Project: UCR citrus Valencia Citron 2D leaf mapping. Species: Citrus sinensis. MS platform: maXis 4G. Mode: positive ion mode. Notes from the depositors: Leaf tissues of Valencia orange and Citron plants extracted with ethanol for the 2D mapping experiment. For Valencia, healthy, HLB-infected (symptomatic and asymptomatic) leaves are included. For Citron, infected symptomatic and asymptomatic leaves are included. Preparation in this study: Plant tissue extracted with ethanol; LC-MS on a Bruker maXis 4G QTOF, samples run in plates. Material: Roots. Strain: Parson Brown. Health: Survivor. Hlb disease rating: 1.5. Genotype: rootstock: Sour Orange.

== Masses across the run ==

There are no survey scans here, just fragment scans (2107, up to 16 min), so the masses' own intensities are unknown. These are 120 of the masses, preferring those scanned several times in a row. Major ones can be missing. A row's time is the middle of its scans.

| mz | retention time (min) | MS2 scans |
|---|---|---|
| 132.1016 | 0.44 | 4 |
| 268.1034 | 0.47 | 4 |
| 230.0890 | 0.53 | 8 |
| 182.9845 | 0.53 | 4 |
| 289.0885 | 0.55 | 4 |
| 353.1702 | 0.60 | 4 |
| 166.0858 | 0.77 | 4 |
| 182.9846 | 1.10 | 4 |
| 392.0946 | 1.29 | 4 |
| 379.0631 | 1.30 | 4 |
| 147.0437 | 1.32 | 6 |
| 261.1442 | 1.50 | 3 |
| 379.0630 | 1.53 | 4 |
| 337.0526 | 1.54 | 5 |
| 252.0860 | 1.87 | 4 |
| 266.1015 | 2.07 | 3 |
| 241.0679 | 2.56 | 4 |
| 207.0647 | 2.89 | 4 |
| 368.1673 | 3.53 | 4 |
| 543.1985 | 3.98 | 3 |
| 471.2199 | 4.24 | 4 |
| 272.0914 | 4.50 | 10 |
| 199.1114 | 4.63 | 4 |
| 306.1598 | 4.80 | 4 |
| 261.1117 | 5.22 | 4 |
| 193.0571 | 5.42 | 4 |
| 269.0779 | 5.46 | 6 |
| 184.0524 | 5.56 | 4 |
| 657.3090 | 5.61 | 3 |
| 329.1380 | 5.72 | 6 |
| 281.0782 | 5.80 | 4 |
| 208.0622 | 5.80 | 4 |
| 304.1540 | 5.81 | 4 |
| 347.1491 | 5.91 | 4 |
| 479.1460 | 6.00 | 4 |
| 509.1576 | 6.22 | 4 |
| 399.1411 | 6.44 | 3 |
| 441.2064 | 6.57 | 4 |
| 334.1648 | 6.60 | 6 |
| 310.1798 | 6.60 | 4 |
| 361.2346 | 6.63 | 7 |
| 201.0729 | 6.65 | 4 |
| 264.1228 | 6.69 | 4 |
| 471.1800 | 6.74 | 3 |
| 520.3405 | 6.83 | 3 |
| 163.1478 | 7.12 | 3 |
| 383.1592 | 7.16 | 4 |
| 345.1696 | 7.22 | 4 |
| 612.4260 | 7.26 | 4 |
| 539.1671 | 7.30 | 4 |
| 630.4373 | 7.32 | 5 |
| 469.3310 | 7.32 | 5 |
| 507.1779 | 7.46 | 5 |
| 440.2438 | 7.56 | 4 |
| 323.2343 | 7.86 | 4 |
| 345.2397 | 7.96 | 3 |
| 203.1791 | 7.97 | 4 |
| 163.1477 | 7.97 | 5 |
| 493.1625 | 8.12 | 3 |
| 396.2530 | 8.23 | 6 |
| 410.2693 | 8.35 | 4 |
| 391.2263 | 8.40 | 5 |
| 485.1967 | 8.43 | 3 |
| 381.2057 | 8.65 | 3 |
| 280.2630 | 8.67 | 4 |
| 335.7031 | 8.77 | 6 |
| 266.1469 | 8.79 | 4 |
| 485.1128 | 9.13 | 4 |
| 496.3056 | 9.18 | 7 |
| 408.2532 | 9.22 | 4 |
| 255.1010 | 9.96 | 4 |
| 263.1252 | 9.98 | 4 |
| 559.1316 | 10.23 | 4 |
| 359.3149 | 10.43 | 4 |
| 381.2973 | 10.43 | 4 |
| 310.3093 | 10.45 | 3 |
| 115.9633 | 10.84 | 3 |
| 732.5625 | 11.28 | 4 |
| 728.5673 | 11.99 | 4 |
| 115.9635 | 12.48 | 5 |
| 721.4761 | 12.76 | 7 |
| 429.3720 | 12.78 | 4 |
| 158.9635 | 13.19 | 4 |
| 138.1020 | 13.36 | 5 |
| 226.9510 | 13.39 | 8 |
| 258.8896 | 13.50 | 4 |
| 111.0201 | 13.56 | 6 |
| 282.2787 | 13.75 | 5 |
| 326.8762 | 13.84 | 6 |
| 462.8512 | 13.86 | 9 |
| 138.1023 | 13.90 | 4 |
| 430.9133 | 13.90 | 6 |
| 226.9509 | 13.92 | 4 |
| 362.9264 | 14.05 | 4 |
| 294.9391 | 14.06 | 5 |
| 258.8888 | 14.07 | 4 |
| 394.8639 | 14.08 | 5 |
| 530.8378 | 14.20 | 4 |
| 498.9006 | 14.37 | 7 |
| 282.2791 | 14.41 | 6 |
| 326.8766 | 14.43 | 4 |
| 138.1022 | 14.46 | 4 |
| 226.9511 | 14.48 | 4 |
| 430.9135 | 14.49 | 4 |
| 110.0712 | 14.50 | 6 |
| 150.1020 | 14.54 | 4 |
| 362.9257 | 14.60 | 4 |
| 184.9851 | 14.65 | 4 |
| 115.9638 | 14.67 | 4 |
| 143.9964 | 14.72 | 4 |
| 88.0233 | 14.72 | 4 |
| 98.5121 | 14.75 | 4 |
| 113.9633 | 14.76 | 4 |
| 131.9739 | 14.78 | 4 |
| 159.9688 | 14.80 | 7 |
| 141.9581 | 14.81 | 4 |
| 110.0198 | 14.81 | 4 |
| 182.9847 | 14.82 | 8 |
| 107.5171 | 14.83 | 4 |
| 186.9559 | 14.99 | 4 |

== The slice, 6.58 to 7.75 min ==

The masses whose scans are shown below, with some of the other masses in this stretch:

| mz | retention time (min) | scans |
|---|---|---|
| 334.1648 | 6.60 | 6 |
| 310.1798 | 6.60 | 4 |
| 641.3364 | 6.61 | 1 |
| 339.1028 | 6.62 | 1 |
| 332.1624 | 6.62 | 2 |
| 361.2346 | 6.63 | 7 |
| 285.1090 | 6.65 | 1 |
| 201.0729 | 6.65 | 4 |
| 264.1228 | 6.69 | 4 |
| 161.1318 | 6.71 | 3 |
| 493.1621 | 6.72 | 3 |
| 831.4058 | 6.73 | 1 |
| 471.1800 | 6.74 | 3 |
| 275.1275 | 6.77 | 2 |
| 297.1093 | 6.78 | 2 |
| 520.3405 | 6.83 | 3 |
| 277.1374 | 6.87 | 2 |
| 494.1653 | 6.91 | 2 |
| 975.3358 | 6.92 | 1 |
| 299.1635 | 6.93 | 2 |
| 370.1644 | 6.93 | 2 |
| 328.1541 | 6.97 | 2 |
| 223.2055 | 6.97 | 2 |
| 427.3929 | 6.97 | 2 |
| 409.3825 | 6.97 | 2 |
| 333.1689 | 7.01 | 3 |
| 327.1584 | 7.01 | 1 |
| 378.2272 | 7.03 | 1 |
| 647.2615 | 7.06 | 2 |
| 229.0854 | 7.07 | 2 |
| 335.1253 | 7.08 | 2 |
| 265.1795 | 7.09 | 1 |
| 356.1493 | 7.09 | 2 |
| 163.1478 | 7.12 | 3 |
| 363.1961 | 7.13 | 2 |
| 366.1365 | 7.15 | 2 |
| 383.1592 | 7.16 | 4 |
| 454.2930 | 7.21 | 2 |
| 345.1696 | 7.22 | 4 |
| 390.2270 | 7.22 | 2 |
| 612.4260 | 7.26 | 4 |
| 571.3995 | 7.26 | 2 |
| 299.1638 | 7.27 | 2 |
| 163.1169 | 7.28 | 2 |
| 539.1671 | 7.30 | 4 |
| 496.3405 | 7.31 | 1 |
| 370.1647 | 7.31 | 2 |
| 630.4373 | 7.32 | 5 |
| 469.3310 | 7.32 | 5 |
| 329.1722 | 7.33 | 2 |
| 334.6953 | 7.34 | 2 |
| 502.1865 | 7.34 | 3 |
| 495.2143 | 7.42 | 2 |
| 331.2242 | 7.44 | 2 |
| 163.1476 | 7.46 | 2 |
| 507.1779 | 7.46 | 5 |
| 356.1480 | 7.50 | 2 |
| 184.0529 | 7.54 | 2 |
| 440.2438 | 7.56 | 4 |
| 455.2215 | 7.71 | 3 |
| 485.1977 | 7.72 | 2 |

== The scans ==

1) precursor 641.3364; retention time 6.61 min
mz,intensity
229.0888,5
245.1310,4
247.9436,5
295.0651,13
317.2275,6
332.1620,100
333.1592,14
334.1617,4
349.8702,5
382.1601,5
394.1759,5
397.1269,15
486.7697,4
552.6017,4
Tentatively Hortiamide, CC(C)=CCOc1ccc(CCNC(=O)c2ccccc2)cc1 (C20H23NO2, [2M+Na]+). Class: Benzene and substituted derivatives. This ion alone may not settle the call.
Peak formulas, by exact mass: 317.2275 C24H29+; 382.1601 C29H20N+; 394.1759 C25H25NNaO2+

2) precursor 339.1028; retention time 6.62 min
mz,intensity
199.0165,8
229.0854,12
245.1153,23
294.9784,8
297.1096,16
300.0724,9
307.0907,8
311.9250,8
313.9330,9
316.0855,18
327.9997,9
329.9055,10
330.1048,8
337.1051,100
No formula scored well. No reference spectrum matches.

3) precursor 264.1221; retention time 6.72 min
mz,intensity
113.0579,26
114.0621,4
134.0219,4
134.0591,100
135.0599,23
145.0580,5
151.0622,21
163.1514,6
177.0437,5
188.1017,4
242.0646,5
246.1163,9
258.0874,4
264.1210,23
C14H18NO4+; most likely C14H17NO4 as [M+H]+. No structure assigned. A better scan would help confirm this.
Peak formulas, by exact mass: 134.0591 C8H8NO+; 264.1210 C14H18NO4+ precursor

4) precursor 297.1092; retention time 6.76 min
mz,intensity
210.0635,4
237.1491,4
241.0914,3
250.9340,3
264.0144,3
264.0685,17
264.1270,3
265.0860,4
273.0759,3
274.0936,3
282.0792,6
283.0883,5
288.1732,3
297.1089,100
The ion is C16H18NaO4+. This ion alone may not settle the call.

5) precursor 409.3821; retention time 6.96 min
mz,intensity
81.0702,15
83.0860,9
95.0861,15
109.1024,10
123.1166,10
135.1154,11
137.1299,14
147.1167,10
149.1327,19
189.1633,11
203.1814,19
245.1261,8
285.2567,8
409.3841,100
Tentative composition C30H49+.
Peak formulas, by exact mass: 81.0702 C6H9+; 83.0860 C6H11+; 95.0861 C7H11+; 109.1024 C8H13+; 123.1166 C9H15+; 135.1154 C10H15+; 147.1167 C11H15+; 149.1327 C11H17+; 189.1633 C14H21+; 285.2567 C21H33+; 409.3841 C30H49+ precursor

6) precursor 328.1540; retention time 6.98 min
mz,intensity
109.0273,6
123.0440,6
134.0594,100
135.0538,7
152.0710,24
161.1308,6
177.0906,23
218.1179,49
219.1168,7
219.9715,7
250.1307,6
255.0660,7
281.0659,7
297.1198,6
C19H22NO4+; most likely C19H21NO4 as [M+H]+. No structure assigned.
Peak formulas, by exact mass: 109.0273 C6H5O2+; 123.0440 C7H7O2+; 134.0594 C8H8NO+; 152.0710 C8H10NO2+; 177.0906 C11H13O2+; 218.1179 C13H16NO2+; 219.1168 C17H15+; 255.0660 C15H11O4+ (loss of C4H11N)

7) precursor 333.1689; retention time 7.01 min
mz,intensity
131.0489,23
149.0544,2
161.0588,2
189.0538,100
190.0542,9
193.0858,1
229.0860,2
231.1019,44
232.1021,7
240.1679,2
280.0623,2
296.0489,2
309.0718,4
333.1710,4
C19H25O5+; most likely C19H24O5 as [M+H]+. No structure assigned. Class: Coumarins and derivatives.
Peak formulas, by exact mass: 131.0489 C9H7O+; 189.0538 C11H9O3+; 231.1019 C14H15O3+; 333.1710 C19H25O5+ precursor

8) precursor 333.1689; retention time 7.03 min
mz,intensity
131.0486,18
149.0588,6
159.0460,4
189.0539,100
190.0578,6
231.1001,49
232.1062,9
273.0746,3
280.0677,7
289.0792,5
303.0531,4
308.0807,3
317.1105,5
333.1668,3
Tentative composition C19H25O5+. This ion alone may not settle the call.
Peak formulas, by exact mass: 131.0486 C9H7O+; 149.0588 C9H9O2+; 189.0539 C11H9O3+; 231.1001 C14H15O3+; 333.1668 C19H25O5+ precursor

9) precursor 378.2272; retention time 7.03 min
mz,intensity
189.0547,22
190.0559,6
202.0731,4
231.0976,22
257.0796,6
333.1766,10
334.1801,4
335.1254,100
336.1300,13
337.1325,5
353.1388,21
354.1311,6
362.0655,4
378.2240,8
Tentative composition C21H32NO5+. A better scan would help confirm this. Much of the strong signal is not assigned to this ion.

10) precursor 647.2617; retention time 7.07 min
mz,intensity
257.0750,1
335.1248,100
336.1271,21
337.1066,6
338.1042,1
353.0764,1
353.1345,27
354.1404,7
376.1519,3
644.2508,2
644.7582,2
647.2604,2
The ion is C38H40NaO8+. Class: Coumarins and derivatives.

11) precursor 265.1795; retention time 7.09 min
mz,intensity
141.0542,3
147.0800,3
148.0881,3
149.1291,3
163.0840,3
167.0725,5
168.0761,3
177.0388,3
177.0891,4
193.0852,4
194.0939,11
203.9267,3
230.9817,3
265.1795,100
Tentative composition C16H25O3+.

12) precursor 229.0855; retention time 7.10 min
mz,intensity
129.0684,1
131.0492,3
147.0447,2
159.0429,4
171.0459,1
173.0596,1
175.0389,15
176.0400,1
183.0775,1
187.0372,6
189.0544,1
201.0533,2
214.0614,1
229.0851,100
C14H13O3+; most likely C14H12O3 as [M+H]+. No structure assigned. Class: Coumarins and derivatives.
Ranked candidates for C14H12O3 [M+H]+: Seselin, CC1(C)C=Cc2c(ccc3ccc(=O)oc23)O1 9%; angenomalin, C=C(C)C1Cc2c(ccc3ccc(=O)oc23)O1 7%; not listed 84%
Peak formulas, by exact mass: 129.0684 C10H9+; 131.0492 C9H7O+ (loss of C5H6O2); 147.0447 C9H7O2+ (loss of C5H6O); 159.0429 C10H7O2+ (loss of C4H6O); 173.0596 C11H9O2+ (loss of C3H4O); 175.0389 C10H7O3+ (loss of C4H6); 187.0372 C11H7O3+ (loss of C3H6); 189.0544 C11H9O3+ (loss of C3H4); 201.0533 C12H9O3+ (loss of C2H4); 229.0851 C14H13O3+ precursor

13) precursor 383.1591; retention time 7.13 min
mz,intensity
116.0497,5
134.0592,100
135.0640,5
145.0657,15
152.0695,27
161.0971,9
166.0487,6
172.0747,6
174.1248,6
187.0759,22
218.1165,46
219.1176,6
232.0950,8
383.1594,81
C21H23N2O5+; most likely C21H22N2O5 as [M+H]+. No structure assigned.
Peak formulas, by exact mass: 116.0497 C8H6N+; 134.0592 C8H8NO+; 145.0657 C10H9O+; 152.0695 C8H10NO2+; 161.0971 C11H13O+; 166.0487 C8H8NO3+; 172.0747 C11H10NO+; 187.0759 C12H11O2+; 218.1165 C13H16NO2+; 232.0950 C13H14NO3+; 383.1594 C21H23N2O5+ precursor

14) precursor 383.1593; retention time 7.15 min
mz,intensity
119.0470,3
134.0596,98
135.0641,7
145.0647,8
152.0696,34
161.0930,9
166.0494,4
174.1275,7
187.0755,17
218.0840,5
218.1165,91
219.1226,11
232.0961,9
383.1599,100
C21H23N2O5+; most likely C21H22N2O5 as [M+H]+. No structure assigned.
Peak formulas, by exact mass: 134.0596 C8H8NO+; 145.0647 C10H9O+; 152.0696 C8H10NO2+; 161.0930 C6H13N2O3+; 166.0494 C8H8NO3+; 174.1275 C12H16N+; 187.0755 C12H11O2+; 218.1165 C13H16NO2+; 232.0961 C13H14NO3+; 383.1599 C21H23N2O5+ precursor

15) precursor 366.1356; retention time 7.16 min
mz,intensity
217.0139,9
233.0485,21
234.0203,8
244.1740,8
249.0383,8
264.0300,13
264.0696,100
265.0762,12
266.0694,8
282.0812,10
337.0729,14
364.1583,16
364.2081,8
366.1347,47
Tentative composition C21H20NO5+. This ion alone may not settle the call. Much of the strong signal is not assigned to this ion.

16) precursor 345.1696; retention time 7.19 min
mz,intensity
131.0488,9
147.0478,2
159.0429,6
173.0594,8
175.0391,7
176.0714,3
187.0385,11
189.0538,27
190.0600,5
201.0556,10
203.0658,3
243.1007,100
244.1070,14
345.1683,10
The ion is C20H25O5+. Class: Coumarins and derivatives.
Peak formulas, by exact mass: 131.0488 C9H7O+; 159.0429 C10H7O2+; 173.0594 C11H9O2+; 175.0391 C10H7O3+; 187.0385 C11H7O3+; 189.0538 C11H9O3+; 201.0556 C12H9O3+; 243.1007 C15H15O3+; 345.1683 C20H25O5+ precursor

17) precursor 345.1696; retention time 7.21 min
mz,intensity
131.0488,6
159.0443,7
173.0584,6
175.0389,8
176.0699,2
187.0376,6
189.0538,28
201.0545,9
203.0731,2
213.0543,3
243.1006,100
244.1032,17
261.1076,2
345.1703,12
The ion is C20H25O5+. Class: Coumarins and derivatives.
Peak formulas, by exact mass: 131.0488 C9H7O+; 159.0443 C10H7O2+; 173.0584 C11H9O2+; 175.0389 C10H7O3+; 187.0376 C11H7O3+; 189.0538 C11H9O3+; 201.0545 C12H9O3+; 243.1006 C15H15O3+; 345.1703 C20H25O5+ precursor

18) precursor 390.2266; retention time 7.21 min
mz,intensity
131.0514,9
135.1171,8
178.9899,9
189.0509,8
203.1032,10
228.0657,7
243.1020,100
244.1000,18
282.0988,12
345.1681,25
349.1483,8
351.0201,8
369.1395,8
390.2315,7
Tentative composition C22H32NO5+.
Peak formulas, by exact mass: 135.1171 C10H15+; 243.1020 C15H15O3+; 345.1681 C20H25O5+ (loss of C2H7N); 390.2315 C22H32NO5+ precursor

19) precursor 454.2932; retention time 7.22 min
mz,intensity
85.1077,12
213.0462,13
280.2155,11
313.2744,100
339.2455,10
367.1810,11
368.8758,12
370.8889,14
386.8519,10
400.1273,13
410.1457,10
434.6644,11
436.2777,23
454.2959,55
Lipid: LPE 16:0 (C21H44NO7P, [M+H]+).
Peak formulas, by exact mass: 313.2744 C19H37O3+; 454.2959 C21H45NO7P+ precursor

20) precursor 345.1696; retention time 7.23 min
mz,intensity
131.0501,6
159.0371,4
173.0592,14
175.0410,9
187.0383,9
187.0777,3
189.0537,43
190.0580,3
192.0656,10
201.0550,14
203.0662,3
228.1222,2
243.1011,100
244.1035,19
C20H25O5+; most likely C20H24O5 as [M+H]+. No structure assigned.
Ranked candidates for C20H24O5 [M+H]+: C=C(C)C(COC(=O)CC(C)C)c1c(OC)ccc2ccc(=O)oc12 7%; COc1ccc2ccc(=O)oc2c1CC=C(C)COC(=O)CC(C)C 5%; not listed 88%
Peak formulas, by exact mass: 131.0501 C9H7O+; 173.0592 C11H9O2+; 187.0383 C11H7O3+; 189.0537 C11H9O3+; 201.0550 C12H9O3+; 243.1011 C15H15O3+

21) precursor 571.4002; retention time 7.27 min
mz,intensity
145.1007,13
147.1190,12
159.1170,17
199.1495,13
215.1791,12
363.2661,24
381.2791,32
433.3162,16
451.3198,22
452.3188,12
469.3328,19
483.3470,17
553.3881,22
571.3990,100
The ion is C35H55O6+.
Peak formulas, by exact mass: 145.1007 C11H13+; 159.1170 C12H15+; 199.1495 C15H19+; 215.1791 C16H23+; 363.2661 C26H35O+; 381.2791 C26H37O2+; 451.3198 C30H43O3+; 469.3328 C30H45O4+; 483.3470 C31H47O4+ (loss of C4H8O2); 553.3881 C35H53O5+ (loss of H2O); 571.3990 C35H55O6+ precursor

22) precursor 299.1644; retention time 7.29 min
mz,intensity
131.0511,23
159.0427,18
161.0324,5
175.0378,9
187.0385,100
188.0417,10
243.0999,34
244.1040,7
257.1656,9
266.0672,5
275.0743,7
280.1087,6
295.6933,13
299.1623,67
C19H23O3+; most likely C19H22O3 as [M+H]+. No structure assigned.
Ranked candidates for C19H22O3 [M+H]+: 7-hydroxy-6,8-bis(3-methylbut-2-enyl)chromen-2-one, CC(C)=CCc1cc2ccc(=O)oc2c(CC=C(C)C)c1O 29%; Balsamiferone, CC(C)=CCc1cc2cc(CC=C(C)C)c(=O)oc2cc1O 9%; not listed 62%
Peak formulas, by exact mass: 159.0427 C10H7O2+; 175.0378 C10H7O3+; 187.0385 C11H7O3+; 243.0999 C15H15O3+ (loss of C4H8); 299.1623 C19H23O3+ precursor

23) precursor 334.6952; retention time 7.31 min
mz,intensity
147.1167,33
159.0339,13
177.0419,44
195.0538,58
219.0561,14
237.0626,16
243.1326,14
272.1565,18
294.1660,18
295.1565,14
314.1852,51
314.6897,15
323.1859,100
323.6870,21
Neutral losses: HF to 314.6897. No formula scored well. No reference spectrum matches.

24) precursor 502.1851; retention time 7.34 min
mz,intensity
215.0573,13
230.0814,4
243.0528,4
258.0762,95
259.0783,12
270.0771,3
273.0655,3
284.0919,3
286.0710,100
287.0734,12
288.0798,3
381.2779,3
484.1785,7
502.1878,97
Candidate ion formulas, none certain: C21H32N3O9S+, score 0.19. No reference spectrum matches.

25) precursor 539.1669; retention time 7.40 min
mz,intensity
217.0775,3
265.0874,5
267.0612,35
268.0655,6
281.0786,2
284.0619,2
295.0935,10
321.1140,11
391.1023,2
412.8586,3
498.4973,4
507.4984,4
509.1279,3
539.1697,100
C30H28NaO8+; most likely C30H28O8 as [M+Na]+. No structure assigned. A better scan would help confirm this.
Peak formulas, by exact mass: 267.0612 C14H12NaO4+; 295.0935 C16H16NaO4+; 321.1140 C20H17O4+; 539.1697 C30H28NaO8+ precursor

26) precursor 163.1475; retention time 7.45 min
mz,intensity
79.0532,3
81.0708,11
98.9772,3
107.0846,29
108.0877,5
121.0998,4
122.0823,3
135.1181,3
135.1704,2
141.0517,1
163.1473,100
The ion is C12H19+.
Peak formulas, by exact mass: 79.0532 C6H7+ (loss of C6H12); 81.0708 C6H9+ (loss of C6H10); 107.0846 C8H11+ (loss of C4H8); 121.0998 C9H13+ (loss of C3H6); 135.1181 C10H15+ (loss of C2H4); 163.1473 C12H19+ precursor

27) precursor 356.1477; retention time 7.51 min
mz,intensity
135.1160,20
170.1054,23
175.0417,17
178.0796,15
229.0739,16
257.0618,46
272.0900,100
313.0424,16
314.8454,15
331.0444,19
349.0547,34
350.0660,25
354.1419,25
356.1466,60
Tentative composition C20H22NO5+. A better scan would help confirm this.

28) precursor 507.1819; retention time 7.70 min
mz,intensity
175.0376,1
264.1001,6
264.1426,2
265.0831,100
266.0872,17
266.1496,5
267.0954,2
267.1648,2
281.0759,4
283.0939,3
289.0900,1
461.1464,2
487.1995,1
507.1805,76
Tentative composition C30H28NaO6+.
Peak formulas, by exact mass: 265.0831 C15H14NaO3+; 507.1805 C30H28NaO6+ precursor

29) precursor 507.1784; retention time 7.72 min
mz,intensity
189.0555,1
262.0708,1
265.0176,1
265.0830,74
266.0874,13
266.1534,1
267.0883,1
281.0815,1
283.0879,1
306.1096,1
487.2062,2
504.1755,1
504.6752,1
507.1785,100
Tentative composition C30H28NaO6+.
Peak formulas, by exact mass: 265.0830 C15H14NaO3+; 507.1785 C30H28NaO6+ precursor

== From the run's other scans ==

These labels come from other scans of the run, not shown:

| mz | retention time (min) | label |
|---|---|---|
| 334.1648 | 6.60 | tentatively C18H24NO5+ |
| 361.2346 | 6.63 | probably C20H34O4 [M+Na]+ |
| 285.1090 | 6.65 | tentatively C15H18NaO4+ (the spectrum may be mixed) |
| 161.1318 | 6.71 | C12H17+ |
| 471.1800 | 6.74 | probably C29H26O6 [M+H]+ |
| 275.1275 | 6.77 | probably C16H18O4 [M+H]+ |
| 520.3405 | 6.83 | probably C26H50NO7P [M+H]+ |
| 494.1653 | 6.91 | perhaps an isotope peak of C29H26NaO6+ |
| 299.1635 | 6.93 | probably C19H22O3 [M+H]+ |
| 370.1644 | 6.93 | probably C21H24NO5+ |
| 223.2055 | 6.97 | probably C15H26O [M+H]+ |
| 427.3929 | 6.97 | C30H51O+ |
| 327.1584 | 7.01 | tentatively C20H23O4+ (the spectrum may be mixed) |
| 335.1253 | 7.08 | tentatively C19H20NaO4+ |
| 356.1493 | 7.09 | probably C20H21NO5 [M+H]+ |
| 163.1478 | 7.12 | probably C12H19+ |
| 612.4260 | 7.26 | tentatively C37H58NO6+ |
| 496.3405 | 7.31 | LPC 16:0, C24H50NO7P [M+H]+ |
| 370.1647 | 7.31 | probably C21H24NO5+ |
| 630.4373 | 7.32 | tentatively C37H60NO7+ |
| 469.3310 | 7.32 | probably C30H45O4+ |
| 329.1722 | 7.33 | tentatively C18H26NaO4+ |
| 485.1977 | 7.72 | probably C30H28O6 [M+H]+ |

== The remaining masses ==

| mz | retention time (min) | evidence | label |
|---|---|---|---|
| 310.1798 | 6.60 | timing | probably [M+H]+ of the molecule that gives 641.3364 (tentatively Hortiamide) |
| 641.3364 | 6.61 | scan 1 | tentatively Hortiamide, C20H23NO2 [2M+Na]+ |
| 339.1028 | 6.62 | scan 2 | unlabelled |
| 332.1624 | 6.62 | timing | probably [M+Na]+ of the molecule that gives 641.3364 (tentatively Hortiamide) |
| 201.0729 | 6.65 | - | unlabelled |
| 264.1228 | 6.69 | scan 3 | probably C14H17NO4 [M+H]+ |
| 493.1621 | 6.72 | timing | probably [M+Na]+ of the molecule that gives 471.1800 (C29H26O6) |
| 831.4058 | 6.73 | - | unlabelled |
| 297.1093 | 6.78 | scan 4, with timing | probably [M+Na]+ of the molecule that gives 275.1275 (C16H18O4) |
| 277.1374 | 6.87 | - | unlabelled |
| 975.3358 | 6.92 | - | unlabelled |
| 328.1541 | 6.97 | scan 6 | probably C19H21NO4 [M+H]+ |
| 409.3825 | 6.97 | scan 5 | tentatively C30H49+ |
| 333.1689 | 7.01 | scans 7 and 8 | probably C19H24O5 [M+H]+ |
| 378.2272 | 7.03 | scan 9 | tentatively C21H32NO5+ (the spectrum may be mixed) |
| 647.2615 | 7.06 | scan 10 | C38H40NaO8+ |
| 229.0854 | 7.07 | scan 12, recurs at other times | probably C14H12O3 [M+H]+ (perhaps background, or a peak's tail) |
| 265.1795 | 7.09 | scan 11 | tentatively C16H25O3+ |
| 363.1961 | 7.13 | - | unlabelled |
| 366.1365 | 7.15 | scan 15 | tentatively C21H20NO5+ (the spectrum may be mixed) |
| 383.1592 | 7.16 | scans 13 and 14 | probably C21H22N2O5 [M+H]+ |
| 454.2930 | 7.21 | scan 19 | LPE 16:0, C21H44NO7P [M+H]+ |
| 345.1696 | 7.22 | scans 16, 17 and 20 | probably C20H24O5 [M+H]+ |
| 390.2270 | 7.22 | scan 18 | tentatively C22H32NO5+ |
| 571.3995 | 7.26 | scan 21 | C35H55O6+ |
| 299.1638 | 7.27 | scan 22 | probably C19H22O3 [M+H]+ |
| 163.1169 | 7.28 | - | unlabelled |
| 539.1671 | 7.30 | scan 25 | probably C30H28O8 [M+Na]+ |
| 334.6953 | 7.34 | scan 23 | unlabelled |
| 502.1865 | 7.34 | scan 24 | unlabelled |
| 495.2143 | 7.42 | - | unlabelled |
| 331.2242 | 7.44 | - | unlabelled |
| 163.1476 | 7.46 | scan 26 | C12H19+ |
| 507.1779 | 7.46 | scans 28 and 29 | tentatively C30H28NaO6+ |
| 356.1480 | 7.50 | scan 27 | tentatively C20H22NO5+ |
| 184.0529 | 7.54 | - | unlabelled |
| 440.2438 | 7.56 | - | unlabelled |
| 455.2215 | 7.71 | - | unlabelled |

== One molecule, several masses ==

- At 6.61 min, 3 masses probably come from one molecule, tentatively Hortiamide (C20H23NO2): 641.3364 [2M+Na]+, 310.1798 [M+H]+ and 332.1624 [M+Na]+.
- At 6.74 min, 2 masses probably come from one molecule, C29H26O6: 471.1800 [M+H]+ and 493.1621 [M+Na]+.
- At 6.77 min, 2 masses probably come from one molecule, C16H18O4: 275.1275 [M+H]+ and 297.1093 [M+Na]+.